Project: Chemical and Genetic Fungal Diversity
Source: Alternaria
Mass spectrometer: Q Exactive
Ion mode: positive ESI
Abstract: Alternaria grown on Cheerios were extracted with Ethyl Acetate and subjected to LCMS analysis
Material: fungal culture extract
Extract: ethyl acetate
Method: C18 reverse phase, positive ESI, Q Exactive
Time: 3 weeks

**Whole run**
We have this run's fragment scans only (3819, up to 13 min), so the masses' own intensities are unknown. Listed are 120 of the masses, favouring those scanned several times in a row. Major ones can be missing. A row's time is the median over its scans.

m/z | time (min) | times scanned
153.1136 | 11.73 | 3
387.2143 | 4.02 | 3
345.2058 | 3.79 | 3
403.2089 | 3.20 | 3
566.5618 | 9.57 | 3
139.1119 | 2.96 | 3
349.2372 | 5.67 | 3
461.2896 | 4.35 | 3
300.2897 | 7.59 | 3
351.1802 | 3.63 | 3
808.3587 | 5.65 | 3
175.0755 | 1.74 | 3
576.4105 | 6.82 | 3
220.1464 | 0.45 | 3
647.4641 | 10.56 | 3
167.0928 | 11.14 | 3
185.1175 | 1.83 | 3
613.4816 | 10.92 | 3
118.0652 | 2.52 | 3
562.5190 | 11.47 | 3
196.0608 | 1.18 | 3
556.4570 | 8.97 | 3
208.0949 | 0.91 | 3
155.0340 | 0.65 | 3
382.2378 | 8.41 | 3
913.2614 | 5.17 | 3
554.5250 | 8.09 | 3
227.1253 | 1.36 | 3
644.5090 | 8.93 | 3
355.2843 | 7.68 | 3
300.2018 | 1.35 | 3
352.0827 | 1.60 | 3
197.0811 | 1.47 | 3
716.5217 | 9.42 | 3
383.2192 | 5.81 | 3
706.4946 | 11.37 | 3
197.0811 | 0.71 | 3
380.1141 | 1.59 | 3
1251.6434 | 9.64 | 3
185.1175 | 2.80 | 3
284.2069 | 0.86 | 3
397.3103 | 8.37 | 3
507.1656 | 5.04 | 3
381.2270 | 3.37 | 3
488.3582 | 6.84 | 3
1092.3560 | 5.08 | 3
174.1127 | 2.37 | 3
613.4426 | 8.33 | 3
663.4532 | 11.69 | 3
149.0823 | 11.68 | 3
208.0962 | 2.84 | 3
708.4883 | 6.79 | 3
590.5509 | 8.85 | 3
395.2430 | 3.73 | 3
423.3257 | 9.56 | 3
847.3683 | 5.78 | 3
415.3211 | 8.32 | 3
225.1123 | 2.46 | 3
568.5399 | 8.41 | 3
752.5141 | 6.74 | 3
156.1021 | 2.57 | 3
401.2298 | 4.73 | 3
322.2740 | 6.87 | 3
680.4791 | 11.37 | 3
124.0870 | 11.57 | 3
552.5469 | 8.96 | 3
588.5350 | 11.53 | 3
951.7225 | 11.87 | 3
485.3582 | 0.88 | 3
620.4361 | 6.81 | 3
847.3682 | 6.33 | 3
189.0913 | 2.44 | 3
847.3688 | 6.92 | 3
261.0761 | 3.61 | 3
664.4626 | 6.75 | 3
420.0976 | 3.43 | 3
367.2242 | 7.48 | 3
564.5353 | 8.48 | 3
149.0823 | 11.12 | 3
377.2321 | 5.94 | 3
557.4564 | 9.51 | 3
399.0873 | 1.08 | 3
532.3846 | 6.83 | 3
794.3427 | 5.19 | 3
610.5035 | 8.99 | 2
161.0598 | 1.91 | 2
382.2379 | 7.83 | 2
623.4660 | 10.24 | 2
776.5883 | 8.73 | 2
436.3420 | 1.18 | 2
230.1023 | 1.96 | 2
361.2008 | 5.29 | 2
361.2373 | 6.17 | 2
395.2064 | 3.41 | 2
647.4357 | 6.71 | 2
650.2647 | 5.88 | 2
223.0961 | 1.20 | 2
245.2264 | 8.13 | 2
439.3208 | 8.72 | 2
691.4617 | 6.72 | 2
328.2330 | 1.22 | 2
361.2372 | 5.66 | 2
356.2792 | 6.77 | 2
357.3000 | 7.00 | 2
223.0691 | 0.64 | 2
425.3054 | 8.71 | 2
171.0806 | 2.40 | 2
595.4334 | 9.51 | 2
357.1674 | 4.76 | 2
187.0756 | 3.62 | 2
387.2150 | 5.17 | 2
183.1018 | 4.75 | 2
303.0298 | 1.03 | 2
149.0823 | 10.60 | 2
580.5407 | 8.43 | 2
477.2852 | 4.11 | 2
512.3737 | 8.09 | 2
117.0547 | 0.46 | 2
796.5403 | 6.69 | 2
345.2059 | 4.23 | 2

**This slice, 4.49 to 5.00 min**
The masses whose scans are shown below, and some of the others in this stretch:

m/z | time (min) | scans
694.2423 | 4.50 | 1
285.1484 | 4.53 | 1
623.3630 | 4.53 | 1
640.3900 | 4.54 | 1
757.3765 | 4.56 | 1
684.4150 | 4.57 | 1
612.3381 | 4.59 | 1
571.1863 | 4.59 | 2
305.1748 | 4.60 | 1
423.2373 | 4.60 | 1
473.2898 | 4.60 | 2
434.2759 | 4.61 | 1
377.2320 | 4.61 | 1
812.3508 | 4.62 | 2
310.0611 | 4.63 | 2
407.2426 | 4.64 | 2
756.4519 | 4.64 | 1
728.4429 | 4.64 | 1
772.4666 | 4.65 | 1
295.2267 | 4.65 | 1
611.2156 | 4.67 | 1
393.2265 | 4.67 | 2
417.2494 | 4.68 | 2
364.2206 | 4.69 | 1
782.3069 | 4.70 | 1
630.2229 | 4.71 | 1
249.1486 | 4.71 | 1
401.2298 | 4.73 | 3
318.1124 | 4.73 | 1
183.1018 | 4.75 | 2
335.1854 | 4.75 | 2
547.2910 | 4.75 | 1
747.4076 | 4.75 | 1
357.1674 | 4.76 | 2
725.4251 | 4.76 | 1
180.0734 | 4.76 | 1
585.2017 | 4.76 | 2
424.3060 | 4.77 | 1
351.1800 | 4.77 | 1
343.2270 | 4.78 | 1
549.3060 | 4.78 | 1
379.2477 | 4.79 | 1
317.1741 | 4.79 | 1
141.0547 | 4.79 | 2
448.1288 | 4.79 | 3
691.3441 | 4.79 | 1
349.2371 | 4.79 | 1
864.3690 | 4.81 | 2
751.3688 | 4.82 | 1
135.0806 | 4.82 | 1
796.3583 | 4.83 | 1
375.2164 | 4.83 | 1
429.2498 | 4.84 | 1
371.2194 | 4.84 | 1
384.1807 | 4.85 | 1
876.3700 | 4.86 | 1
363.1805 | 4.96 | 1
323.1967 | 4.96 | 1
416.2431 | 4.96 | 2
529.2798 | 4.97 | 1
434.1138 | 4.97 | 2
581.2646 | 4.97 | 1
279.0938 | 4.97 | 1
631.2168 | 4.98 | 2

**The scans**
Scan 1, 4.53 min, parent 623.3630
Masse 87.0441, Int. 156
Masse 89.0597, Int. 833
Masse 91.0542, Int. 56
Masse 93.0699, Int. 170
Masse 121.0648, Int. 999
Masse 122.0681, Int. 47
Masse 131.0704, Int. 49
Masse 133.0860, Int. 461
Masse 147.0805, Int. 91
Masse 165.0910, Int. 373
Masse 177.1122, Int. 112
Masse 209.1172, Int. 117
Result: Assigned product ions: 165.0910 C10H13O2+, 133.0860 C6H13O3+, 121.0648 C8H9O+, 89.0597 C4H9O2+. Likely OCCOCCOCCOCCOCCOCCOCCOCCOCCOCCOCCOCCOc1ccccc1 (C30H54O13, [M+H]+). Likely class: Phenol ethers.
Structure candidates for C30H54O13 [M+H]+, most likely first: 0.71 OCCOCCOCCOCCOCCOCCOCCOCCOCCOCCOCCOCCOc1ccccc1; 0.29 not listed

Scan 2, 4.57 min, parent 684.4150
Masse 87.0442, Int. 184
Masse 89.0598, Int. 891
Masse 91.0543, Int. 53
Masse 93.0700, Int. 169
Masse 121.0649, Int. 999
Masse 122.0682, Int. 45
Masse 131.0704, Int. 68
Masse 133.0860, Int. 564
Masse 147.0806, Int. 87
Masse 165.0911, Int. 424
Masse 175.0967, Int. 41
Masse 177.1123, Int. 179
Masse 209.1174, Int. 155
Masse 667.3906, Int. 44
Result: Assigned product ions: 133.0860 C6H13O3+, 121.0649 C8H9O+, 89.0598 C4H9O2+. Tentatively OCCOCCOCCOCCOCCOCCOCCOCCOCCOCCOCCOCCOCCOc1ccccc1 (C32H58O14, [M+NH4]+). Likely class: Phenol ethers.
Structure candidates for C32H58O14 [M+NH4]+, most likely first: 0.61 OCCOCCOCCOCCOCCOCCOCCOCCOCCOCCOCCOCCOCCOc1ccccc1; 0.39 not listed

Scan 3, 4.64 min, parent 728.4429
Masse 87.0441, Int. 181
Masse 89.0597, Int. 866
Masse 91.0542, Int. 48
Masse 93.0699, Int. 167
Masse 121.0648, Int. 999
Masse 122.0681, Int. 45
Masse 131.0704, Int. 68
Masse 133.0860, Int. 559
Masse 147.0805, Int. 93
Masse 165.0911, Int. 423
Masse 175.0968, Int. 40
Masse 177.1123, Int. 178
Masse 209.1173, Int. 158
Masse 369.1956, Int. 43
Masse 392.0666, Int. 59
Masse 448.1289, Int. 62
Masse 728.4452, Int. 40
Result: Peaks explained: 177.1123 C8H17O4+, 165.0911 C10H13O2+, 133.0860 C6H13O3+, 121.0648 C8H9O+, 89.0597 C4H9O2+, 87.0441 C4H7O2+. Tentatively OCCOCCOCCOCCOCCOCCOCCOCCOCCOCCOCCOCCOCCOCCOc1ccccc1 (C34H62O15, [M+NH4]+). Likely class: Phenol ethers.
Structure candidates for C34H62O15 [M+NH4]+, most likely first: 0.64 OCCOCCOCCOCCOCCOCCOCCOCCOCCOCCOCCOCCOCCOCCOc1ccccc1; 0.36 not listed

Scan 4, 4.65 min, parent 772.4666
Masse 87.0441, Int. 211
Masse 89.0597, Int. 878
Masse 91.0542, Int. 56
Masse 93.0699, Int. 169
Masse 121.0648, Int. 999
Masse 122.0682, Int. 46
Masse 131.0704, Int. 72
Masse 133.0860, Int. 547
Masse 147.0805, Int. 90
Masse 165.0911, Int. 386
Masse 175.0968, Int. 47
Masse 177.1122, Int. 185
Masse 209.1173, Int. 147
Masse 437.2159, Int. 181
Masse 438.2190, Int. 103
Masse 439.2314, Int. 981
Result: Assigned product ions: 177.1122 C8H17O4+, 165.0911 C10H13O2+, 133.0860 C6H13O3+, 121.0648 C8H9O+, 89.0597 C4H9O2+, 87.0441 C4H7O2+. Likely OCCOCCOCCOCCOCCOCCOCCOCCOCCOCCOCCOCCOCCOCCOCCOc1ccccc1 (C36H66O16, [M+NH4]+). Likely class: Phenol ethers.
Structure candidates for C36H66O16 [M+NH4]+, most likely first: 0.70 OCCOCCOCCOCCOCCOCCOCCOCCOCCOCCOCCOCCOCCOCCOCCOc1ccccc1; 0.30 not listed

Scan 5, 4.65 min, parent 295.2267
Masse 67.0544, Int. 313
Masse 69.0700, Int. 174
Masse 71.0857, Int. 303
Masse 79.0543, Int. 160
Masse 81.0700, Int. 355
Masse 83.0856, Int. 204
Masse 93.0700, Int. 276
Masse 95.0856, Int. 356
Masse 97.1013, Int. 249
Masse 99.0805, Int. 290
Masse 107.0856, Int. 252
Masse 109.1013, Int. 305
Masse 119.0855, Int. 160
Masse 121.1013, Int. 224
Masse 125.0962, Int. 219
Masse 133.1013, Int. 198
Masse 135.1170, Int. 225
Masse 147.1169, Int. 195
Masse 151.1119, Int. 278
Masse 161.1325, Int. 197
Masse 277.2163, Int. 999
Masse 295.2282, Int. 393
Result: Composition C18H31O3+; not identified further.

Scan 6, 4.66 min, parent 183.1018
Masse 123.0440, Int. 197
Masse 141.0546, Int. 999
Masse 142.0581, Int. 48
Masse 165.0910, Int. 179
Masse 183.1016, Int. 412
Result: Peaks explained: 165.0910 C10H13O2+, 141.0546 C7H9O3+, 123.0440 C7H7O2+. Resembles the [M+H]+ spectrum of 2-Methyl-5-(prop-1-en-2-yl)cyclohex-3-enone (C=C(C)C1C=CC(C)C(=O)C1, m/z 151.1117); the precursor differs by +O2. Formula C10H14O3, [M+H]+. Most simply two more oxygens, position undetermined. The formula is firmer than the structure.

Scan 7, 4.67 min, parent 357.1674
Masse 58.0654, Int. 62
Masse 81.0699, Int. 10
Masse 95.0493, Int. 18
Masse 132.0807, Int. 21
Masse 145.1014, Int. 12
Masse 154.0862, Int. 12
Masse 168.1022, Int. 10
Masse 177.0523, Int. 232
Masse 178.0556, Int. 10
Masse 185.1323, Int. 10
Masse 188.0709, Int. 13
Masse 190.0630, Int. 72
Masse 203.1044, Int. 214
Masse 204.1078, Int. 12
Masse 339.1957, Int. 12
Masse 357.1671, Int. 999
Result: Likely formula C19H26O5 ([M+Na]+, ion C19H26NaO5+).

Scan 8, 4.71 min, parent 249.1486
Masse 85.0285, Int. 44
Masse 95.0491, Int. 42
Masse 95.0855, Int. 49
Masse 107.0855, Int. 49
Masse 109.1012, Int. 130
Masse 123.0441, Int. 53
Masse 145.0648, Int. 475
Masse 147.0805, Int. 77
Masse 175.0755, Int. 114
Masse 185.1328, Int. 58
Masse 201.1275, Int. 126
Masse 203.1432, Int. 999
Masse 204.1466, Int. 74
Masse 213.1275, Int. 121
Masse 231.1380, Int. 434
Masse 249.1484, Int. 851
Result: Composition C15H21O3+; not identified further.

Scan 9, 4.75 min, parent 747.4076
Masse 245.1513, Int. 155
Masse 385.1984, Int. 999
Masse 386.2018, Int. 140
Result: Fragment formulas: 385.1984 C21H30NaO5+, 245.1513 C14H22NaO2+. Composition C42H60NaO10+; not identified further. Likely class: Naphthopyrans.

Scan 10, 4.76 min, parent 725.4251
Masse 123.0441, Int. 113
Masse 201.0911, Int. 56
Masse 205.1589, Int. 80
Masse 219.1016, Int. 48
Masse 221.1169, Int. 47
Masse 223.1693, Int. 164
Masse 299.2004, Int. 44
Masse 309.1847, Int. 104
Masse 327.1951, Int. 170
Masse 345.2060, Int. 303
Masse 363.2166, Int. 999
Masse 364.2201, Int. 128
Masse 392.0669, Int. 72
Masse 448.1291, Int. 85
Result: Peaks explained: 363.2166 C21H31O5+, 345.2060 C21H29O4+, 327.1951 C21H27O3+. Composition C42H61O10+; not identified further.

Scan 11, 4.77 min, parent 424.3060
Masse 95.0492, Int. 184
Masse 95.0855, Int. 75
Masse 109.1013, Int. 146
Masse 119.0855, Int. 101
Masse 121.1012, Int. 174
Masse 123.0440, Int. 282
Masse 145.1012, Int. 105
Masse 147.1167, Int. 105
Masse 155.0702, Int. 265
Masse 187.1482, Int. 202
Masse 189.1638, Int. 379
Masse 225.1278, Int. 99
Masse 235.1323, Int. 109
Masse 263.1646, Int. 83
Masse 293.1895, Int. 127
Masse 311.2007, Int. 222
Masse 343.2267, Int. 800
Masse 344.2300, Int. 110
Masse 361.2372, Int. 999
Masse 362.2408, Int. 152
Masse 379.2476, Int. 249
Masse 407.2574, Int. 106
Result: Fragment formulas: 361.2372 C22H33O4+, 343.2267 C22H31O3+, 189.1638 C14H21+. Likely formula C24H38O5 ([M+NH4]+, ion C24H42NO5+). Likely class: Prenol lipids.

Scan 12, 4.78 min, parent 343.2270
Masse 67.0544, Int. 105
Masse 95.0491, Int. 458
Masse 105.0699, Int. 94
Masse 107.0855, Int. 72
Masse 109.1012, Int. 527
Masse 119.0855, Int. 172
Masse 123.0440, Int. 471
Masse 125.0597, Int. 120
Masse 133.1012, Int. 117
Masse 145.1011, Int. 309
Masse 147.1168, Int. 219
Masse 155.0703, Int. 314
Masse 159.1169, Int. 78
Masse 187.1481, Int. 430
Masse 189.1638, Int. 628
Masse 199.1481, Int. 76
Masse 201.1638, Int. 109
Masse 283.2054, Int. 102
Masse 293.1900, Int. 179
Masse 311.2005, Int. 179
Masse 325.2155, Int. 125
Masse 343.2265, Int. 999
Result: Composition C22H31O3+; not identified further. Possibly formed in the source.

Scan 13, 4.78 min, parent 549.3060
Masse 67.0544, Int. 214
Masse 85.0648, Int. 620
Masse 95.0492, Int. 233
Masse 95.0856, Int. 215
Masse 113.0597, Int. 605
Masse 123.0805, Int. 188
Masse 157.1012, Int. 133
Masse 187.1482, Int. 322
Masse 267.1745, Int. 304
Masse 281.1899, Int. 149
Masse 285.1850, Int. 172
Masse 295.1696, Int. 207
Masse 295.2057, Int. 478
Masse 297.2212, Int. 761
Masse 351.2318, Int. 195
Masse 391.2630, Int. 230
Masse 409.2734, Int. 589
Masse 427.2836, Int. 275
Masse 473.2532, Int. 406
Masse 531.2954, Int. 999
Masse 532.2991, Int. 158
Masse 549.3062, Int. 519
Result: Assigned ions: 531.2954 C30H43O8+, 297.2212 C21H29O+, 85.0648 C5H9O+. Composition C30H45O9+; not identified further. Likely class: Steroids and steroid derivatives.

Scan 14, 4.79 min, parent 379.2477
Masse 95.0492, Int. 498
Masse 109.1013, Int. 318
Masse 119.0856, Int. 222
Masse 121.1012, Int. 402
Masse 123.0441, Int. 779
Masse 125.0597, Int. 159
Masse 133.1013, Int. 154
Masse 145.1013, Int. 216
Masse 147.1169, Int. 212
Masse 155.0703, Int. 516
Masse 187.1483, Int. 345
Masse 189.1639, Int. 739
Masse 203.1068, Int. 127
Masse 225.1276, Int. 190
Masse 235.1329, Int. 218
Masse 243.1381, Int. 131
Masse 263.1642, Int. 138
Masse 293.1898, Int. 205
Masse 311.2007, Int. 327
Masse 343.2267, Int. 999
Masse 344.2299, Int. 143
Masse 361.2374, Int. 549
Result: Fragment formulas: 343.2267 C22H31O3+, 189.1639 C14H21+, 123.0441 C7H7O2+. Composition C22H35O5+; not identified further. Likely class: Prenol lipids.

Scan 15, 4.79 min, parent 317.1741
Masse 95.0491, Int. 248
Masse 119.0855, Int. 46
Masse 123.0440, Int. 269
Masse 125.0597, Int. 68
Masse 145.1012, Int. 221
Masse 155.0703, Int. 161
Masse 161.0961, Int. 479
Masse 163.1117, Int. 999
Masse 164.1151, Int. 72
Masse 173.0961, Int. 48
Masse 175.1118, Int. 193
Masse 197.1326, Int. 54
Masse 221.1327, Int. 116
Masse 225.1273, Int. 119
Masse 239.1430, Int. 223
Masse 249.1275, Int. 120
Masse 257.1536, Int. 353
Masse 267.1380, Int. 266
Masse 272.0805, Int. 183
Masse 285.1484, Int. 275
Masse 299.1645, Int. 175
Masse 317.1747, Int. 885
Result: Composition C19H25O4+; not identified further.

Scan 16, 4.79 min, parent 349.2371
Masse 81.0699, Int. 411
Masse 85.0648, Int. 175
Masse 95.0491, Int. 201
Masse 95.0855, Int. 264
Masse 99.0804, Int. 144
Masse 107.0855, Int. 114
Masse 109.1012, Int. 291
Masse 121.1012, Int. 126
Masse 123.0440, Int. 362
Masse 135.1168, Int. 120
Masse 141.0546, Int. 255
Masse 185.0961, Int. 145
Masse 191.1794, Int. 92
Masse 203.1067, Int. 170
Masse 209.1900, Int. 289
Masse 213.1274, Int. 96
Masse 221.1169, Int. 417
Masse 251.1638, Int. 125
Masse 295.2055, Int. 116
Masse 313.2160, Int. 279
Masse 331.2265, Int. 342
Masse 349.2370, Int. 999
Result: Composition C21H33O4+; not identified further. Likely class: Prenol lipids.

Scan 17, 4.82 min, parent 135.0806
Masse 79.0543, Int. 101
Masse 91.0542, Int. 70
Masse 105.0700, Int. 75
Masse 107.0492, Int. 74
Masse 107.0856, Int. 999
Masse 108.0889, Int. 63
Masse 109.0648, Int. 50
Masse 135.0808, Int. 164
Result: Composition C9H11O+; not identified further. Likely class: Benzene and substituted derivatives.

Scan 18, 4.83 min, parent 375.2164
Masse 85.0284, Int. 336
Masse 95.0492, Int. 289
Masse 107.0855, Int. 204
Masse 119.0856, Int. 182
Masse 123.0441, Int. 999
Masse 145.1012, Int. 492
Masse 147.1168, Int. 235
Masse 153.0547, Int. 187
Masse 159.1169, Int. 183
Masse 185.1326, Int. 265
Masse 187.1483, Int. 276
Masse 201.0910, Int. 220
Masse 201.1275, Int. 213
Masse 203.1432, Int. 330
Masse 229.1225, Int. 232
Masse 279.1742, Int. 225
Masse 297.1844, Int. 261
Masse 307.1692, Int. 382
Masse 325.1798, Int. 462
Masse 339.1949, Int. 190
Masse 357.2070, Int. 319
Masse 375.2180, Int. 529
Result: Peaks explained: 325.1798 C21H25O3+, 145.1012 C11H13+, 123.0441 C7H7O2+. Composition C22H31O5+; not identified further. Likely class: Prenol lipids.

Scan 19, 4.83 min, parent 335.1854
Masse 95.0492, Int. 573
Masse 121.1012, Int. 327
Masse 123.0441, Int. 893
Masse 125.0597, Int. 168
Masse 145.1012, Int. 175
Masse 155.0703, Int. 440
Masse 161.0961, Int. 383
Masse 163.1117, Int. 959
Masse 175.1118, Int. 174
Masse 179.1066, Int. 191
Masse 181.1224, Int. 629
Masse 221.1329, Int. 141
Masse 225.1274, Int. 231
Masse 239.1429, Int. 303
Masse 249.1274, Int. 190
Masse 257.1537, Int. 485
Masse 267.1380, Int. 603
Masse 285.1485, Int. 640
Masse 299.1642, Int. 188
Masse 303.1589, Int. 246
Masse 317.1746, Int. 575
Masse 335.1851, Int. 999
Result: Appears at about the same time as scan 7, and together they fit one molecule, C19H26O5, as [M+Na]+ there and [M+H]+ here. So this ion is probably C19H27O5+.

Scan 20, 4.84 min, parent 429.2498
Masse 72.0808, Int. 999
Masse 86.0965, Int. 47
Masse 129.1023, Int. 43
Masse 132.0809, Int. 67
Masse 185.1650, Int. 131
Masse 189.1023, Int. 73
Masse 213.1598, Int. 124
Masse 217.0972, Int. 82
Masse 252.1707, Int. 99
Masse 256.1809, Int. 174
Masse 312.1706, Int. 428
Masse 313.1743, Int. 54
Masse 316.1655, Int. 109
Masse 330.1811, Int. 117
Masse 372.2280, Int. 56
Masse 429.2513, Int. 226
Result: Assigned product ions: 312.1706 C18H22N3O2+, 72.0808 C4H10N+. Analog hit: Tentoxin | CC(C)CC1NC(=O)C(C)N(C)C(=O)CNC(=O)C(=Cc2ccccc2)N(C)C1=O | [M+H]+ | delta +14.0157 | +CH2. Ion C23H33N4O4+, neutral C23H32N4O4. The formula is firmer than the structure.

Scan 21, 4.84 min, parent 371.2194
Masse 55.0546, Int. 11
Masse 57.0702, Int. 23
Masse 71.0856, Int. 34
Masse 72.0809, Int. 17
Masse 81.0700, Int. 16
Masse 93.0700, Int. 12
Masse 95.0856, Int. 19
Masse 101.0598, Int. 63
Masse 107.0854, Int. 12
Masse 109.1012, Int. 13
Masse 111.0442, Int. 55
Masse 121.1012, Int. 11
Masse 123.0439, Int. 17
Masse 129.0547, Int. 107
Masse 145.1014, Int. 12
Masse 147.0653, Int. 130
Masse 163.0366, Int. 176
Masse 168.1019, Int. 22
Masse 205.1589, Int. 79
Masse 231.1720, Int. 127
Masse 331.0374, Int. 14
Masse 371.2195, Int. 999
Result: Likely formula C21H32O4 ([M+Na]+, ion C21H32NaO4+).

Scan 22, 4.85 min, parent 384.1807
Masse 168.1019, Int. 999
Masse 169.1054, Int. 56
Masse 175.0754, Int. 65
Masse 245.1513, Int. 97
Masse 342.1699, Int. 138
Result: Tentative composition C22H26NO5+. Another ion of the same compound would help confirm this.

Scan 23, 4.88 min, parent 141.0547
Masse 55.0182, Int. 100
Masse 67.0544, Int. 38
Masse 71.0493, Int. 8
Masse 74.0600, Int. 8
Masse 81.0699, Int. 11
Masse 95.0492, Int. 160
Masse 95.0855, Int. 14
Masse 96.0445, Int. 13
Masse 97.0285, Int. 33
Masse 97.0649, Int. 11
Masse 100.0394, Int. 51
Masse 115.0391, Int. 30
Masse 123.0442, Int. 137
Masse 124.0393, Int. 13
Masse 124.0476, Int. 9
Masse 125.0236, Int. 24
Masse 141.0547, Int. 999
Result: Fragments: 123.0442 C7H7O2+, 95.0492 C6H7O+, 55.0182 C3H3O+. Likely formula C7H8O3 ([M+H]+, ion C7H9O3+).

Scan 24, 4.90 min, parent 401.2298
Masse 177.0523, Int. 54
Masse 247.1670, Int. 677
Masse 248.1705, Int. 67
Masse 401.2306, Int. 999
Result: Likely formula C22H34O5 ([M+Na]+, ion C22H34NaO5+). Likely class: Prenol lipids.
Structure candidates for C22H34O5 [M+Na]+, most likely first: 0.09 Tricycloalternarene 7b, COC1CCC2=C(CC3C(C(C)CCC(O)C(C)(C)O)=CCC3(C)O2)C1=O; 0.07 Tricycloalternarene 7a, COC1CCC(=O)C2=C1OC1(C)CC=C(C(C)CCC(O)C(C)(C)O)C1C2; 0.84 not listed

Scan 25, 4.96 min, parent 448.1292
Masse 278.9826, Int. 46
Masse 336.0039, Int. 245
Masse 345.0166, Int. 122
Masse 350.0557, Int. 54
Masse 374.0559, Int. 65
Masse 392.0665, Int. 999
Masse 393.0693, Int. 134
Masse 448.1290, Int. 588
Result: Likely metal adduct ion.

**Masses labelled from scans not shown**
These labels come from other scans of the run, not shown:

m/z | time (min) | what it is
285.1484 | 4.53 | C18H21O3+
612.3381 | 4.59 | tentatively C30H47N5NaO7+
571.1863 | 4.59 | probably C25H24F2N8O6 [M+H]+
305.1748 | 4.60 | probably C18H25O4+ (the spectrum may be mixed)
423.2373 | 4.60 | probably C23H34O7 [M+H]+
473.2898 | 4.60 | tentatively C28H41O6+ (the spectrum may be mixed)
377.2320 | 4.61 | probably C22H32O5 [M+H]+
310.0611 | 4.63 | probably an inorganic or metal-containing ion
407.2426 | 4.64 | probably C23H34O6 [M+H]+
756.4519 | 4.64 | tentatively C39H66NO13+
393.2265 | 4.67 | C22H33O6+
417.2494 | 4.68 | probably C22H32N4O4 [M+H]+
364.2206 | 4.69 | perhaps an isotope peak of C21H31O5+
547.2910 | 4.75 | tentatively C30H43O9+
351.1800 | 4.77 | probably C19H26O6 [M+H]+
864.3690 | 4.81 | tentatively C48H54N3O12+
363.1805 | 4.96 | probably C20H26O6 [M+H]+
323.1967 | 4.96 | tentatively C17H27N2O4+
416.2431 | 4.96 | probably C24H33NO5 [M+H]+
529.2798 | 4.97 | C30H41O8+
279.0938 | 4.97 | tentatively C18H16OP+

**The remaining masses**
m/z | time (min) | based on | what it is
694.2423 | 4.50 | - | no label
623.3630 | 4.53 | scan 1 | likely OCCOCCOCCOCCOCCOCCOCCOCCOCCOCCOCCOCCOc1ccccc1, C30H54O13 [M+H]+, usually a lab contaminant
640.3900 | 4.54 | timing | probably [M+NH4]+ of the molecule that gives 623.3630 (C30H54O13), usually a lab contaminant
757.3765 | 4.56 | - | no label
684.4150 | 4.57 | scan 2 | tentatively OCCOCCOCCOCCOCCOCCOCCOCCOCCOCCOCCOCCOCCOc1ccccc1, C32H58O14 [M+NH4]+, usually a lab contaminant
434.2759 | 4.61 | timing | probably [M+NH4]+ of the molecule that gives 417.2494 (C22H32N4O4)
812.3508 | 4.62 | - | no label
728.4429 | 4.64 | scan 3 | tentatively OCCOCCOCCOCCOCCOCCOCCOCCOCCOCCOCCOCCOCCOCCOc1ccccc1, C34H62O15 [M+NH4]+, usually a lab contaminant
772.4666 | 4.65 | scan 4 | likely OCCOCCOCCOCCOCCOCCOCCOCCOCCOCCOCCOCCOCCOCCOCCOc1ccccc1, C36H66O16 [M+NH4]+, usually a lab contaminant
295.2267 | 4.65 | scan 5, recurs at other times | C18H31O3+ (perhaps background, or a peak's tail)
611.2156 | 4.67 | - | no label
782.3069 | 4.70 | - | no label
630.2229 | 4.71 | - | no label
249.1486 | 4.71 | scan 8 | C15H21O3+
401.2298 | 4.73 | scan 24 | probably C22H34O5 [M+Na]+
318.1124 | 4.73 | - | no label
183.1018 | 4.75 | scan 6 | probably C10H14O3 [M+H]+
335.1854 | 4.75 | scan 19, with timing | probably [M+H]+ of the molecule that gives 357.1674 (C19H26O5)
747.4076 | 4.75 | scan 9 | C42H60NaO10+
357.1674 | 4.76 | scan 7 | probably C19H26O5 [M+Na]+
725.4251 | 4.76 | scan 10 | C42H61O10+
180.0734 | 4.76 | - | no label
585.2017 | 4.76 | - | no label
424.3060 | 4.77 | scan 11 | probably C24H38O5 [M+NH4]+
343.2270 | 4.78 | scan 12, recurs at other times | C22H31O3+ (perhaps background, or a peak's tail)
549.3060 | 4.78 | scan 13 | C30H45O9+
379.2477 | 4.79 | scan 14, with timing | probably [M+H]+ of the molecule that gives 401.2298 (C22H34O5)
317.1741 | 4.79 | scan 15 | C19H25O4+
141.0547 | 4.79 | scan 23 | probably C7H8O3 [M+H]+
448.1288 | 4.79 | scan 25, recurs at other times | probably a metal adduct ion (perhaps background, or a peak's tail)
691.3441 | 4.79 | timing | probably [2M+Na]+ of the molecule that gives 357.1674 (C19H26O5)
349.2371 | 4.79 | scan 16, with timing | probably [M+H]+ of the molecule that gives 371.2194 (C21H32O4)
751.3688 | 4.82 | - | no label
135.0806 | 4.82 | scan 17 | C9H11O+
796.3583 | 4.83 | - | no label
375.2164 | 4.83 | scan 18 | C22H31O5+
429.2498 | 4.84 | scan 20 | probably C23H32N4O4 [M+H]+
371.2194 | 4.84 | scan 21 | probably C21H32O4 [M+Na]+
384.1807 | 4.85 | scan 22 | tentatively C22H26NO5+
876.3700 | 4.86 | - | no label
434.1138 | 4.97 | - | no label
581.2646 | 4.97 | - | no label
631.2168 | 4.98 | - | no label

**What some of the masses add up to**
- At 4.53 min, 2 masses probably come from one molecule, likely OCCOCCOCCOCCOCCOCCOCCOCCOCCOCCOCCOCCOc1ccccc1 (C30H54O13), usually a lab contaminant: 623.3630 [M+H]+ and 640.3900 [M+NH4]+.
- At 4.68 min, 2 masses probably come from one molecule, C22H32N4O4: 417.2494 [M+H]+ and 434.2759 [M+NH4]+.
- At 4.73 min, 2 masses probably come from one molecule, C22H34O5: 401.2298 [M+Na]+ and 379.2477 [M+H]+.
- At 4.76 min, 3 masses probably come from one molecule, C19H26O5: 357.1674 [M+Na]+, 335.1854 [M+H]+ and 691.3441 [2M+Na]+.
- At 4.84 min, 2 masses probably come from one molecule, C21H32O4: 371.2194 [M+Na]+ and 349.2371 [M+H]+.